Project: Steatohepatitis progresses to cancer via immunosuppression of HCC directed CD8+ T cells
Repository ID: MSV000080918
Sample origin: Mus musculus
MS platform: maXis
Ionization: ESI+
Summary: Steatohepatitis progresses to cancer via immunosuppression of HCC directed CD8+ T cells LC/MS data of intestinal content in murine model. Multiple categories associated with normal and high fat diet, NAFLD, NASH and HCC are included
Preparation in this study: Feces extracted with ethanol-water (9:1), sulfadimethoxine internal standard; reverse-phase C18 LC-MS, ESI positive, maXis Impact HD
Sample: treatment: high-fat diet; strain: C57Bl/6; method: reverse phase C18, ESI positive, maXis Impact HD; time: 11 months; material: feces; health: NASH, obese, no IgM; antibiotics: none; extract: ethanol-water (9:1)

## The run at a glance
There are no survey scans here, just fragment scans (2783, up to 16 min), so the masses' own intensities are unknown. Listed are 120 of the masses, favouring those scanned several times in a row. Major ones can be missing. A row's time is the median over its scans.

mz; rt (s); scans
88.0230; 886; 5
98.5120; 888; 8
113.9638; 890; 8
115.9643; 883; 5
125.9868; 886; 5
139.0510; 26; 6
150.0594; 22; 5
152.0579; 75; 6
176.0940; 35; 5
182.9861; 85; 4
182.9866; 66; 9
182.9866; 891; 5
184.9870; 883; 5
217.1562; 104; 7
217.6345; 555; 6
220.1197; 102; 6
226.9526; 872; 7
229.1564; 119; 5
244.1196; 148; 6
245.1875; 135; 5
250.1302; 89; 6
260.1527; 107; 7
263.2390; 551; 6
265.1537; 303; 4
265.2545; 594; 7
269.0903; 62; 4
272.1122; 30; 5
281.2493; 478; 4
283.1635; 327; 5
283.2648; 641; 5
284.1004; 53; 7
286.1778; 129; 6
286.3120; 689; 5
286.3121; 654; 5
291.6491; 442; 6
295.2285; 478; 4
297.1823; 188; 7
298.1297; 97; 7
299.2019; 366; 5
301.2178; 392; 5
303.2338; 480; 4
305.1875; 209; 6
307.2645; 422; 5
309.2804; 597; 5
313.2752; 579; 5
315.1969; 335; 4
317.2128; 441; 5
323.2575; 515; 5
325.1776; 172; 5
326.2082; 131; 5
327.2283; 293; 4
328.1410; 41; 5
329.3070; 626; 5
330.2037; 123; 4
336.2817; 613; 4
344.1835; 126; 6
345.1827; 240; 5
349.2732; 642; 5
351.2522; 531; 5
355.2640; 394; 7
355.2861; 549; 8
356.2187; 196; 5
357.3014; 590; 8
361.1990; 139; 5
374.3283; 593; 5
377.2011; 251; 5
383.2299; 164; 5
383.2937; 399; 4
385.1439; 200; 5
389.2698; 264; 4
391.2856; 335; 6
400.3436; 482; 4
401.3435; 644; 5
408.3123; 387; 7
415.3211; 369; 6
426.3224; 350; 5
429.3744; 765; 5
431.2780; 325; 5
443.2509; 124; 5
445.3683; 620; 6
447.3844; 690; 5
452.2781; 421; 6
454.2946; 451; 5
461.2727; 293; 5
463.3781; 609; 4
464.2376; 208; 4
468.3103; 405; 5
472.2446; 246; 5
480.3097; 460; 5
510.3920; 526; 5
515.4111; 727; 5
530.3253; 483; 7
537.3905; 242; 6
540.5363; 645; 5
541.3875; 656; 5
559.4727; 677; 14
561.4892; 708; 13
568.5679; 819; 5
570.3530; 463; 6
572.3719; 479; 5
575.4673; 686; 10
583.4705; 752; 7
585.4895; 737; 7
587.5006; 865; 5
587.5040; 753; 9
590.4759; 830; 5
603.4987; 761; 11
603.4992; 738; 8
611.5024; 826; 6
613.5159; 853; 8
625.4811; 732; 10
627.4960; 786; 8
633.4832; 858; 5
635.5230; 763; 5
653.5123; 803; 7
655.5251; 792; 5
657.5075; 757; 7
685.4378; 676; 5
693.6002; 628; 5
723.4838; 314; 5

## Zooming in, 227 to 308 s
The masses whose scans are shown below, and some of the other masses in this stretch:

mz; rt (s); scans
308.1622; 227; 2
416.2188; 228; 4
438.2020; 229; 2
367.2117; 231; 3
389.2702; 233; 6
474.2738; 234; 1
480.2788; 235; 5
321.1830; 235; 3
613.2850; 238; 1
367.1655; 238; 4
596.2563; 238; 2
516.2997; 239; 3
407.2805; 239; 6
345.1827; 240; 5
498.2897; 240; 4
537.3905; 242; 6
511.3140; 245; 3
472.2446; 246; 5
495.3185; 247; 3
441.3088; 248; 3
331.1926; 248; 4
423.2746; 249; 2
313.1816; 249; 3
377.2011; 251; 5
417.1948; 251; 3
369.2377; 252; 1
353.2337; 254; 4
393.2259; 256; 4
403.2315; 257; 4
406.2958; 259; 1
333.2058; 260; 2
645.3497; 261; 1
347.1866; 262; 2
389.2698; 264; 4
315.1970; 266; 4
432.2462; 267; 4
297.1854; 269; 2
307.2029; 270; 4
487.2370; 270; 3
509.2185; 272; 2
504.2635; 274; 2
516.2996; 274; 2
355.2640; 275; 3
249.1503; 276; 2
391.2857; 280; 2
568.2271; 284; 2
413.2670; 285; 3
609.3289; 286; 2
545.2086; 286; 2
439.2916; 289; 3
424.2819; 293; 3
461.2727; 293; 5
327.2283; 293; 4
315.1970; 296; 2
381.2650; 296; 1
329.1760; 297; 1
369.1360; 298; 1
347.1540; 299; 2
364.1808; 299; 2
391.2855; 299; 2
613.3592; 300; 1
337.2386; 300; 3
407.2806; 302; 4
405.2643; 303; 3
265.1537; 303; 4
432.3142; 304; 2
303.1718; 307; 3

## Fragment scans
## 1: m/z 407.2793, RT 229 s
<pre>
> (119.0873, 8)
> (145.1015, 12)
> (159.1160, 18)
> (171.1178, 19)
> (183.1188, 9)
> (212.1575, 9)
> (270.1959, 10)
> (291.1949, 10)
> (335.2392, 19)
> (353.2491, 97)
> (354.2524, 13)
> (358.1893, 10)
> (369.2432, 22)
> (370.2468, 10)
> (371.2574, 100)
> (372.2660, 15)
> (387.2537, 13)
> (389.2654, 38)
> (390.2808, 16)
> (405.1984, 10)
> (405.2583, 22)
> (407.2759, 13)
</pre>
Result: Fragment formulas: 371.2574 C24H35O3+, 353.2491 C24H33O2+, 335.2392 C24H31O+. The ion is C24H39O5+. (p = 0.99)

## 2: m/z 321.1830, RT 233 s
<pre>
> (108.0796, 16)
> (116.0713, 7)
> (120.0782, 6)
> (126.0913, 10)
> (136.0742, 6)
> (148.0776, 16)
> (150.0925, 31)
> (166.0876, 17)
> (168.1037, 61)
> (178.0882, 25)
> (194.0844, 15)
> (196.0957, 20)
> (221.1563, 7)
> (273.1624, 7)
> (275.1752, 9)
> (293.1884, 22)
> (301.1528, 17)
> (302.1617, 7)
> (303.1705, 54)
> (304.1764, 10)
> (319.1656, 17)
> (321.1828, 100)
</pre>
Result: Assigned ions: 303.1705 C17H23N2O3+, 293.1884 C16H25N2O3+, 196.0957 C10H14NO3+, 178.0882 C10H12NO2+, 168.1037 C9H14NO2+, 150.0925 C9H12NO+. C17H25N2O4+; most likely C17H24N2O4 as [M+H]+. No structure assigned. (p = 0.95)

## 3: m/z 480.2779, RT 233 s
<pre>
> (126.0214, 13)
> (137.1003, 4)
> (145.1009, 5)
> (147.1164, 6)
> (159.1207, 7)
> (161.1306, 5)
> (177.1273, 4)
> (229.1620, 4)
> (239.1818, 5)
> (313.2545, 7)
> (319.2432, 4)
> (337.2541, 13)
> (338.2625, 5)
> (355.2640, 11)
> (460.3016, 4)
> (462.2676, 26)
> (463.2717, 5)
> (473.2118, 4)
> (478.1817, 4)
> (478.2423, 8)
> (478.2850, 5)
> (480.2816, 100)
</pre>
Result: The ion is C26H42NO5S+. (p = 0.99) Class: Steroids and steroid derivatives.

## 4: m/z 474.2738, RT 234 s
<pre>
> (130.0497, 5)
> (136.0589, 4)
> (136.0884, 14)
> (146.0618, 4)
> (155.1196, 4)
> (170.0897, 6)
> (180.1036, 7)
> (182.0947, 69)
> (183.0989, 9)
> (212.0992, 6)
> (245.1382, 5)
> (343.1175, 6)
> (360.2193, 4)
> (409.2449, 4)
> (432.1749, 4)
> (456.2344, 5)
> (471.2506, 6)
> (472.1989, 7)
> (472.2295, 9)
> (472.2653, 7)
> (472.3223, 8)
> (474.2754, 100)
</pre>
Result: By mass alone: 155.1196 C8H15N2O+.

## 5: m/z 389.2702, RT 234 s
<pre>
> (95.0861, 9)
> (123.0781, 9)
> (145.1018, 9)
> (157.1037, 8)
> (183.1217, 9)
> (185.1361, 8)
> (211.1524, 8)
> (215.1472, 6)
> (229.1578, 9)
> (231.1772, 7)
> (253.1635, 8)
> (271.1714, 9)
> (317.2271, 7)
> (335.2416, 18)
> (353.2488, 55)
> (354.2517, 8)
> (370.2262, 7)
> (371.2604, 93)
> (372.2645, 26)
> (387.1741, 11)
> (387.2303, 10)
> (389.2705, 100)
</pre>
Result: The ion is C24H37O4+. (p = 1.00). Class: Steroids and steroid derivatives.
Candidates, with the chance of each: 0.04 3beta-Hydroxy-11-oxo-5beta-chol-8-en-24-oic Acid, CC(CCC(=O)O)C1CCC2C3=C(C(=O)CC21C)C1(C)CCC(O)CC1CC3 as [M+H]+; 0.04 3,12-Diketocholanic acid, CC(CCC(=O)O)C1CCC2C3CCC4CC(=O)CCC4(C)C3CC(=O)C12C as [M+H]+; 0.03 3beta,7alpha,12alpha-Trihydroxychol-5-en-24-oic Acid, CC(CCC(=O)O)C1CCC2C3C(O)C=C4CC(O)CCC4(C)C3CC(O)C12C as [M+H-H2O]+; 0.89 other

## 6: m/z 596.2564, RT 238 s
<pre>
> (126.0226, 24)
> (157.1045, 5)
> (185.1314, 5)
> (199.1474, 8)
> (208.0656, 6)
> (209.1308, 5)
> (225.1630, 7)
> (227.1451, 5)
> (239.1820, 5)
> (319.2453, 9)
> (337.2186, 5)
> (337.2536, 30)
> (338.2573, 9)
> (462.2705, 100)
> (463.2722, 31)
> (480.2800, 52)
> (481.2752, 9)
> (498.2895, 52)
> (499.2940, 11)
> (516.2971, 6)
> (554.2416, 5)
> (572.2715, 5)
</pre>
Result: Tentatively 3-Sulfocholyltaurine, CC(CCC(=O)NCCS(=O)(=O)O)C1CCC2C3C(O)CC4CC(OS(=O)(=O)O)CCC4(C)C3CC(O)C12C or a related isomer (C26H45NO10S2, [M+H]+). (p = 0.52). Class: Steroids and steroid derivatives.
Candidates for C26H45NO10S2 [M+H]+, with the chance of each: 0.32 3-Sulfocholyltaurine, CC(CCC(=O)NCCS(=O)(=O)O)C1CCC2C3C(O)CC4CC(OS(=O)(=O)O)CCC4(C)C3CC(O)C12C; 0.07 CC(CCC(=O)NCCS(=O)(=O)O)C1CCC2C3C(OS(=O)(=O)O)CC4CC(O)CCC4(C)C3CC(O)C12C; 0.03 CC(CCC(=O)NCCS(=O)(=O)O)C1CCC2C3C(OS(=O)(=O)O)C(O)C4CC(O)CCC4(C)C3CCC12C; 0.58 other

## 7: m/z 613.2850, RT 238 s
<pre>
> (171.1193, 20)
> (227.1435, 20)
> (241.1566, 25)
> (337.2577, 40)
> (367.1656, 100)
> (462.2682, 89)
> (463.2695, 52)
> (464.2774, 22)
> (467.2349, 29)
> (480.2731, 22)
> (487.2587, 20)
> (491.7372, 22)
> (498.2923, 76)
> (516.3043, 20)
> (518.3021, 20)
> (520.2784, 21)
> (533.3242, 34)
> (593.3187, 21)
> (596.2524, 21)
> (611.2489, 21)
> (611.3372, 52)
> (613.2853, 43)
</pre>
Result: Elutes with scan 6, and the two masses fit one molecule, C26H45NO10S2, as [M+H]+ there and [M+NH4]+ here. The ion is then C26H49N2O10S2+.

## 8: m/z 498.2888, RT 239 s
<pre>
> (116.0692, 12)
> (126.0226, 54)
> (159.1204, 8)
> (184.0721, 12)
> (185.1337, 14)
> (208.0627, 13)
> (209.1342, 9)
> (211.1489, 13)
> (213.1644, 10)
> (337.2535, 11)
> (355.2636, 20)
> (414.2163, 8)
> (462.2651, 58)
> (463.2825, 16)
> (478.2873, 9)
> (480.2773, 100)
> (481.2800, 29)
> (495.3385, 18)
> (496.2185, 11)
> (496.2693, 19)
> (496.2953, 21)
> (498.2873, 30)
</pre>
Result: Fragments: 480.2773 C26H42NO5S+, 462.2651 C26H40NO4S+. The ion is C26H44NO6S+. (p = 0.94) Class: Steroids and steroid derivatives. May be an in-source fragment.

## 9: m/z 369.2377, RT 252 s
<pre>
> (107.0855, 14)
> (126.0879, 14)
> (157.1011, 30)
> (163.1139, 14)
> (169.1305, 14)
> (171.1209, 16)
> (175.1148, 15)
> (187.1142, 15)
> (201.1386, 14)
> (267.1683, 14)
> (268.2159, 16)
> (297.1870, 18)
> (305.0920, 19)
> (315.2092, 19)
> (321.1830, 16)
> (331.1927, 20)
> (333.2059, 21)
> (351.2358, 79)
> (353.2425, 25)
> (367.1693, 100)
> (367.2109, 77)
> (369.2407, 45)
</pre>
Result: No annotation.

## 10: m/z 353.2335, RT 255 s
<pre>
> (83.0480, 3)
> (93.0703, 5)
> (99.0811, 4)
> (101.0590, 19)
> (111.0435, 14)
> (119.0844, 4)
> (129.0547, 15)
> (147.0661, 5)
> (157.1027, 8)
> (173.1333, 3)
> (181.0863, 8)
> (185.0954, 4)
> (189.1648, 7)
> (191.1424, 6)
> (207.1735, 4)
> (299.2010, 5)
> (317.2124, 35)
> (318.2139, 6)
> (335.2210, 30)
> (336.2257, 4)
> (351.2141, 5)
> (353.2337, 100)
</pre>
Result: The ion is C20H33O5+. (p = 1.00)

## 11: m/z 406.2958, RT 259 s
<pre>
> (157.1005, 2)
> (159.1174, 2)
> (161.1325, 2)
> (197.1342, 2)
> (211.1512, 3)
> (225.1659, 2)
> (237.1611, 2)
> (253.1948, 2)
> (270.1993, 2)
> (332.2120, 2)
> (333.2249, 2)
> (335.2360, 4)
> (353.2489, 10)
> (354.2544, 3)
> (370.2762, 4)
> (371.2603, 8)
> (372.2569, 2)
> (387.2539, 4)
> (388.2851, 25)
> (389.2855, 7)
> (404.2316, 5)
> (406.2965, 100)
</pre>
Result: The ion is C24H40NO4+. (p = 0.98)

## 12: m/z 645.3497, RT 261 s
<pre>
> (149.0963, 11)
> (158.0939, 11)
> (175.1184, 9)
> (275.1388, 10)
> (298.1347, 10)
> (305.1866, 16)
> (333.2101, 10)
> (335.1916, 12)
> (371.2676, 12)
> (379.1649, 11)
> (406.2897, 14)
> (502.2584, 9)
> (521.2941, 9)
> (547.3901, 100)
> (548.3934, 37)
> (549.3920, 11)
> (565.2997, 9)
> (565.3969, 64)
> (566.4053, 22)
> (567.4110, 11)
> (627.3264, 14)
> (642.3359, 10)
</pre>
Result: Mass differences fit SO3 to 565.3969. Tentative composition C30H53N4O9S+. A better scan would help confirm this. (p = 0.59)

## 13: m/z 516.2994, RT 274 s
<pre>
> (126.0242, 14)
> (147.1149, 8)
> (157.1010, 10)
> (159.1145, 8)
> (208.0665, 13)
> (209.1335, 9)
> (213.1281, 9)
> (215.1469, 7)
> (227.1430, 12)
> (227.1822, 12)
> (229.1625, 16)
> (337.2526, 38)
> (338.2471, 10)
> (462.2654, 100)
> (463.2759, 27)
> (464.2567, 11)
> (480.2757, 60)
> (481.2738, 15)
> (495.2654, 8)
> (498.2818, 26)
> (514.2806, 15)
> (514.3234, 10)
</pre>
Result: C26H45NO7S, [M+H]+: Taurocholic acid or an isomer (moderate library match). CC(CCC(=O)NCCS(=O)(=O)O)C1CCC2C3C(O)CC4CC(O)CCC4(C)C3CC(O)C12C. Compound class: Steroids and steroid derivatives.

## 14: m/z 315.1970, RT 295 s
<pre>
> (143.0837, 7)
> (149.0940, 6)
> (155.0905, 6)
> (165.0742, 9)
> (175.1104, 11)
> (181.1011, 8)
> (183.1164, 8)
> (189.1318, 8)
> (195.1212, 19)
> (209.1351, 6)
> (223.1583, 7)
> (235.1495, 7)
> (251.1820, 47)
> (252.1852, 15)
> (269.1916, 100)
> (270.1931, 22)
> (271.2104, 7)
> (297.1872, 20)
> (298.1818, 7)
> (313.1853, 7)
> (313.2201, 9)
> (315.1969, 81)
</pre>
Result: Mass differences fit H2O to 297.1872, CH2O2 to 269.1916, CH2O2 + H2O to 251.1820. C20H27O3+; most likely C20H26O3 as [M+H]+. No structure assigned. A better scan would help confirm this. (p = 0.73)

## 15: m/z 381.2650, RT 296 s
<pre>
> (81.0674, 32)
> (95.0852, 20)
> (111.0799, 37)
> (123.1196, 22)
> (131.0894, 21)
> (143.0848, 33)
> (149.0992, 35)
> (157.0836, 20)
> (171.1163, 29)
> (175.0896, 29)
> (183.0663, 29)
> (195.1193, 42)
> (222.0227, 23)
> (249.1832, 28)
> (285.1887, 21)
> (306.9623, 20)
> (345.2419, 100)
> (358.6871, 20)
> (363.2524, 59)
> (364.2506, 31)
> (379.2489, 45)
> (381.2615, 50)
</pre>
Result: Mass differences fit H2O to 363.2524, 2 H2O to 345.2419. Tentative composition C22H37O5+.

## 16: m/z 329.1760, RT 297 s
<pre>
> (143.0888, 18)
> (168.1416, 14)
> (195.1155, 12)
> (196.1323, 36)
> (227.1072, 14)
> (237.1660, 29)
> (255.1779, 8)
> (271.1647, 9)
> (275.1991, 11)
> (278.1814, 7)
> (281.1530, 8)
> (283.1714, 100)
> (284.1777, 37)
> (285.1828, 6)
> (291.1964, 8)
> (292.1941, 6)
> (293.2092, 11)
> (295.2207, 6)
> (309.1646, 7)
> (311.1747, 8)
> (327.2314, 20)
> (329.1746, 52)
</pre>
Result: Mass differences fit CH2O2 to 283.1714. Assigned product ions: 283.1714 C19H23O2+, 281.1530 C19H21O2+, 237.1660 C18H21+, 227.1072 C15H15O2+. C20H25O4+; most likely C20H24O4 as [M+H]+. No structure assigned. (p = 0.74)

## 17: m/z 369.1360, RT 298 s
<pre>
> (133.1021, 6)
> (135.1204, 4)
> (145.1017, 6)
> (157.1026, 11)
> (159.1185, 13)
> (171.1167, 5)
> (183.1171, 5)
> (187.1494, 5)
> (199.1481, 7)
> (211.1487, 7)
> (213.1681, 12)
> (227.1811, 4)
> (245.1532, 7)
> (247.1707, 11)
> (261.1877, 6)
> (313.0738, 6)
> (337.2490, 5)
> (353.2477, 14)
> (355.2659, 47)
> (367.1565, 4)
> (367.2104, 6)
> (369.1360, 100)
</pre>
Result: Mass differences fit C4H8 to 313.0738. Tentative composition C16H26NaO6S+. Another ion of the same compound would help confirm this.

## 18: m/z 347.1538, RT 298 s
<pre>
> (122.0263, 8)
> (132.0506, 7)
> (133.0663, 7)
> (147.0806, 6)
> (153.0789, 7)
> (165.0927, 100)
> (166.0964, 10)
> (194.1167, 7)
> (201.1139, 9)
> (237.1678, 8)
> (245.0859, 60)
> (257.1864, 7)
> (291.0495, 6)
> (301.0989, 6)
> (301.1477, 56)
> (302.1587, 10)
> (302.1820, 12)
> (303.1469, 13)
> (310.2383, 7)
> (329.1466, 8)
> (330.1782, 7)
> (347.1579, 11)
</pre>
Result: Mass differences fit CH2O2 to 301.1477. C16H27O6S+; most likely C16H26O6S as [M+H]+. No structure assigned. A better scan would help confirm this. (p = 0.75)

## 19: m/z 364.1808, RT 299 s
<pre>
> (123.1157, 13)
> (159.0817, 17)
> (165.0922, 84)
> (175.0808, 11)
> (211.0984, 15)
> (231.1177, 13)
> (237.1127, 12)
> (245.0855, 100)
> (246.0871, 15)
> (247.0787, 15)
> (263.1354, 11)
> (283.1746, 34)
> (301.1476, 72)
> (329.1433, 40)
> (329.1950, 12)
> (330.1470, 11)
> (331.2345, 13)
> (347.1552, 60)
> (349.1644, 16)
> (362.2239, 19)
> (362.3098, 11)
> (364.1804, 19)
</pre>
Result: Appears at about the same time as scan 18, and together they fit one molecule, C16H26O6S, as [M+H]+ there and [M+NH4]+ here. So this ion is probably C16H30NO6S+.

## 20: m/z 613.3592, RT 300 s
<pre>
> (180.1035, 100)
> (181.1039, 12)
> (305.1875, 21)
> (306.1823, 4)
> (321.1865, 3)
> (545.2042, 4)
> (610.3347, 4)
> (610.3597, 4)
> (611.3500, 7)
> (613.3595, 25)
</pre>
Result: Peaks explained: 306.1823 C16H24N3O3+, 305.1875 C17H25N2O3+, 180.1035 C10H14NO2+. Tentative composition C33H49N4O7+. (p = 0.70)

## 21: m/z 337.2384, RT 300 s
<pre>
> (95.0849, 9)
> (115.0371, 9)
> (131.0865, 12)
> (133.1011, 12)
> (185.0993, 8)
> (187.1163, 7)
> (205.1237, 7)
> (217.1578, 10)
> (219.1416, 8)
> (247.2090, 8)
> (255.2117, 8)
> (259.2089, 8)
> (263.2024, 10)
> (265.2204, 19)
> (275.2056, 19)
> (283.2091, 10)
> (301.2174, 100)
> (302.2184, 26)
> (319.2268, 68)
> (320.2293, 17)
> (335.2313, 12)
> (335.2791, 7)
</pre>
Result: Mass differences fit H2O to 319.2268, 2 H2O to 301.2174, 3 H2O to 283.2091. Assigned ions: 319.2268 C20H31O3+, 301.2174 C20H29O2+. C20H33O4+; most likely C20H32O4 as [M+H]+. No structure assigned. (p = 0.78)

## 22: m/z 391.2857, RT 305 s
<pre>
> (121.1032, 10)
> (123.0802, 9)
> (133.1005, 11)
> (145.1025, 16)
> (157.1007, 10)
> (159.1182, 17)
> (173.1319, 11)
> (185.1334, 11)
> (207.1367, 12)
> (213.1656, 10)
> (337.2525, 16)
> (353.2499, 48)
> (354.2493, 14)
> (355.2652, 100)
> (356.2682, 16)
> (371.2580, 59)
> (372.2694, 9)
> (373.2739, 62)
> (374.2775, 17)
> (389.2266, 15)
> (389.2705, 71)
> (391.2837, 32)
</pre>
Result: Assigned product ions: 373.2739 C24H37O3+, 355.2652 C24H35O2+. The ion is C24H39O4+. (p = 1.00) Class: Steroids and steroid derivatives.

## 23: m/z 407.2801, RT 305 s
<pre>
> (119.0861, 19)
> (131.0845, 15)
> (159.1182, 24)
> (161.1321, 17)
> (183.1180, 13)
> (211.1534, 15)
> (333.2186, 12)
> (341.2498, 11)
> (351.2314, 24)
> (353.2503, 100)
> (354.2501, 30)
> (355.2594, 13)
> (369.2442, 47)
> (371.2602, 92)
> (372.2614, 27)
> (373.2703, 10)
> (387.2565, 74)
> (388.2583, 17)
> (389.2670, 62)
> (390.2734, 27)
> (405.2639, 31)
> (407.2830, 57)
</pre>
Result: The ion is C24H39O5+. (p = 1.00) Class: Steroids and steroid derivatives.

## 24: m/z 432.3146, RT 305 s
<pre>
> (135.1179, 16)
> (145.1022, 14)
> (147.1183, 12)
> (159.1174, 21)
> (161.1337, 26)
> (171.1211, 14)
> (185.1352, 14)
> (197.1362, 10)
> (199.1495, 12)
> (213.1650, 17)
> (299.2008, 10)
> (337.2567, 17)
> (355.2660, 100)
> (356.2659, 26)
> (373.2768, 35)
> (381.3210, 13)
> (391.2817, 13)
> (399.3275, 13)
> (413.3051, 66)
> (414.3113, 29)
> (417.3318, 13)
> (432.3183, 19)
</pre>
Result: The ion is C26H42NO4+. (p = 0.96) Class: Steroids and steroid derivatives.

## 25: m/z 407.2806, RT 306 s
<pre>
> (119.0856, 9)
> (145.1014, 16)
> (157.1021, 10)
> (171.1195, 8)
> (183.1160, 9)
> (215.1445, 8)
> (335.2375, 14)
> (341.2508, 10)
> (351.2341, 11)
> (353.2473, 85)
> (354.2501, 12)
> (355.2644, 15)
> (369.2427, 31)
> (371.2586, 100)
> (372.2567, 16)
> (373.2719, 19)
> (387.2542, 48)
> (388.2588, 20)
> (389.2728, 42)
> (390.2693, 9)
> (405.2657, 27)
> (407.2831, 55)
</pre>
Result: The ion is C24H39O5+. (p = 1.00) Class: Steroids and steroid derivatives.

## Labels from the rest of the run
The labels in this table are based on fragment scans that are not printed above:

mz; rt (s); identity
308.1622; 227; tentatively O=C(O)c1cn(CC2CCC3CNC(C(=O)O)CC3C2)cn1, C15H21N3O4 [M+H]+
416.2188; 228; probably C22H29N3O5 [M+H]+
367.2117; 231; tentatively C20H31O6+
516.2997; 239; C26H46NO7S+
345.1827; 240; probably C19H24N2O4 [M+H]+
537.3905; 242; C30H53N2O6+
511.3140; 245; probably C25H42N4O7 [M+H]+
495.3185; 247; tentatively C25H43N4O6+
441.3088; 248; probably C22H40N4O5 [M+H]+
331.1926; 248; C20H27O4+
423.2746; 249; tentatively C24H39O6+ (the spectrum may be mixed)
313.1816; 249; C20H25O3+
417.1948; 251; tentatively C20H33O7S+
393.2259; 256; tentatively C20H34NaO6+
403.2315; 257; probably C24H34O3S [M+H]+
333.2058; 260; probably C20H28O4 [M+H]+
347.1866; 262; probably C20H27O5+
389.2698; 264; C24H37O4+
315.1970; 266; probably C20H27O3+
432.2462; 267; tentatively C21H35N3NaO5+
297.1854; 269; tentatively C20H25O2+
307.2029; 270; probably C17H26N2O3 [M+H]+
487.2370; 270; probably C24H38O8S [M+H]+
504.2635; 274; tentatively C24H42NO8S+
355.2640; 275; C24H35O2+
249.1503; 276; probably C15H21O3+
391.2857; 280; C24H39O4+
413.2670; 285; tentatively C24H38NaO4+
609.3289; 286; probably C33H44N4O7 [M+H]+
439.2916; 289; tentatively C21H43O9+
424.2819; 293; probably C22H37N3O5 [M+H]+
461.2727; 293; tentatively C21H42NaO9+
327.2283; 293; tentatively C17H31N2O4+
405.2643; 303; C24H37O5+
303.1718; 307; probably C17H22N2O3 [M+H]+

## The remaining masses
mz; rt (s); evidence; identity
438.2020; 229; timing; probably [M+Na]+ of the molecule that gives 416.2188 (C22H29N3O5)
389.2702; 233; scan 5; C24H37O4+
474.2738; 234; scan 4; unlabelled
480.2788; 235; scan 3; C26H42NO5S+
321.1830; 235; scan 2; probably C17H24N2O4 [M+H]+
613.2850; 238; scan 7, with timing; probably [M+NH4]+ of the molecule that gives 596.2563 (tentatively 3-Sulfocholyltaurine or an isomer)
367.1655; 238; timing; probably [M+Na]+ of the molecule that gives 345.1827 (C19H24N2O4)
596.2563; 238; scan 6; tentatively 3-Sulfocholyltaurine or an isomer, C26H45NO10S2 [M+H]+
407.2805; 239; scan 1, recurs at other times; C24H39O5+ (perhaps background, or a peak's tail)
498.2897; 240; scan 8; C26H44NO6S+
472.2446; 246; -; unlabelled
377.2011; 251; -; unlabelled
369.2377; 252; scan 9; unlabelled
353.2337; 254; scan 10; C20H33O5+
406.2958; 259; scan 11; C24H40NO4+
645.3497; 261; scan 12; tentatively C30H53N4O9S+
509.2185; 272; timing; probably [M+Na]+ of the molecule that gives 487.2370 (C24H38O8S)
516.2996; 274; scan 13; tentatively Taurocholic acid or an isomer, C26H45NO7S [M+H]+
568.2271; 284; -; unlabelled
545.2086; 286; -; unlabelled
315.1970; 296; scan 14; probably C20H26O3 [M+H]+
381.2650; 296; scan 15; tentatively C22H37O5+
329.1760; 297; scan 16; probably C20H24O4 [M+H]+
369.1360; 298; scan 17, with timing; probably [M+Na]+ of the molecule that gives 347.1540 (C16H26O6S)
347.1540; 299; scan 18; probably C16H26O6S [M+H]+
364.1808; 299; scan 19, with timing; probably [M+NH4]+ of the molecule that gives 347.1540 (C16H26O6S)
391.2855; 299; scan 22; C24H39O4+
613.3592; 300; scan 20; tentatively C33H49N4O7+
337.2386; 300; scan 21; probably C20H32O4 [M+H]+
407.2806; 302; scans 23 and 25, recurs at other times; C24H39O5+ (perhaps background, or a peak's tail)
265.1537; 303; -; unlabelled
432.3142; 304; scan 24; C26H42NO4+

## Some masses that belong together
- At 228 s, 2 masses probably come from one molecule, C22H29N3O5: 416.2188 [M+H]+ and 438.2020 [M+Na]+.
- At 238 s, 2 masses probably come from one molecule, tentatively 3-Sulfocholyltaurine or an isomer (C26H45NO10S2): 596.2563 [M+H]+ and 613.2850 [M+NH4]+.
- At 240 s, 2 masses probably come from one molecule, C19H24N2O4: 345.1827 [M+H]+ and 367.1655 [M+Na]+.
- At 270 s, 2 masses probably come from one molecule, C24H38O8S: 487.2370 [M+H]+ and 509.2185 [M+Na]+.
- At 299 s, 3 masses probably come from one molecule, C16H26O6S: 347.1540 [M+H]+, 369.1360 [M+Na]+ and 364.1808 [M+NH4]+.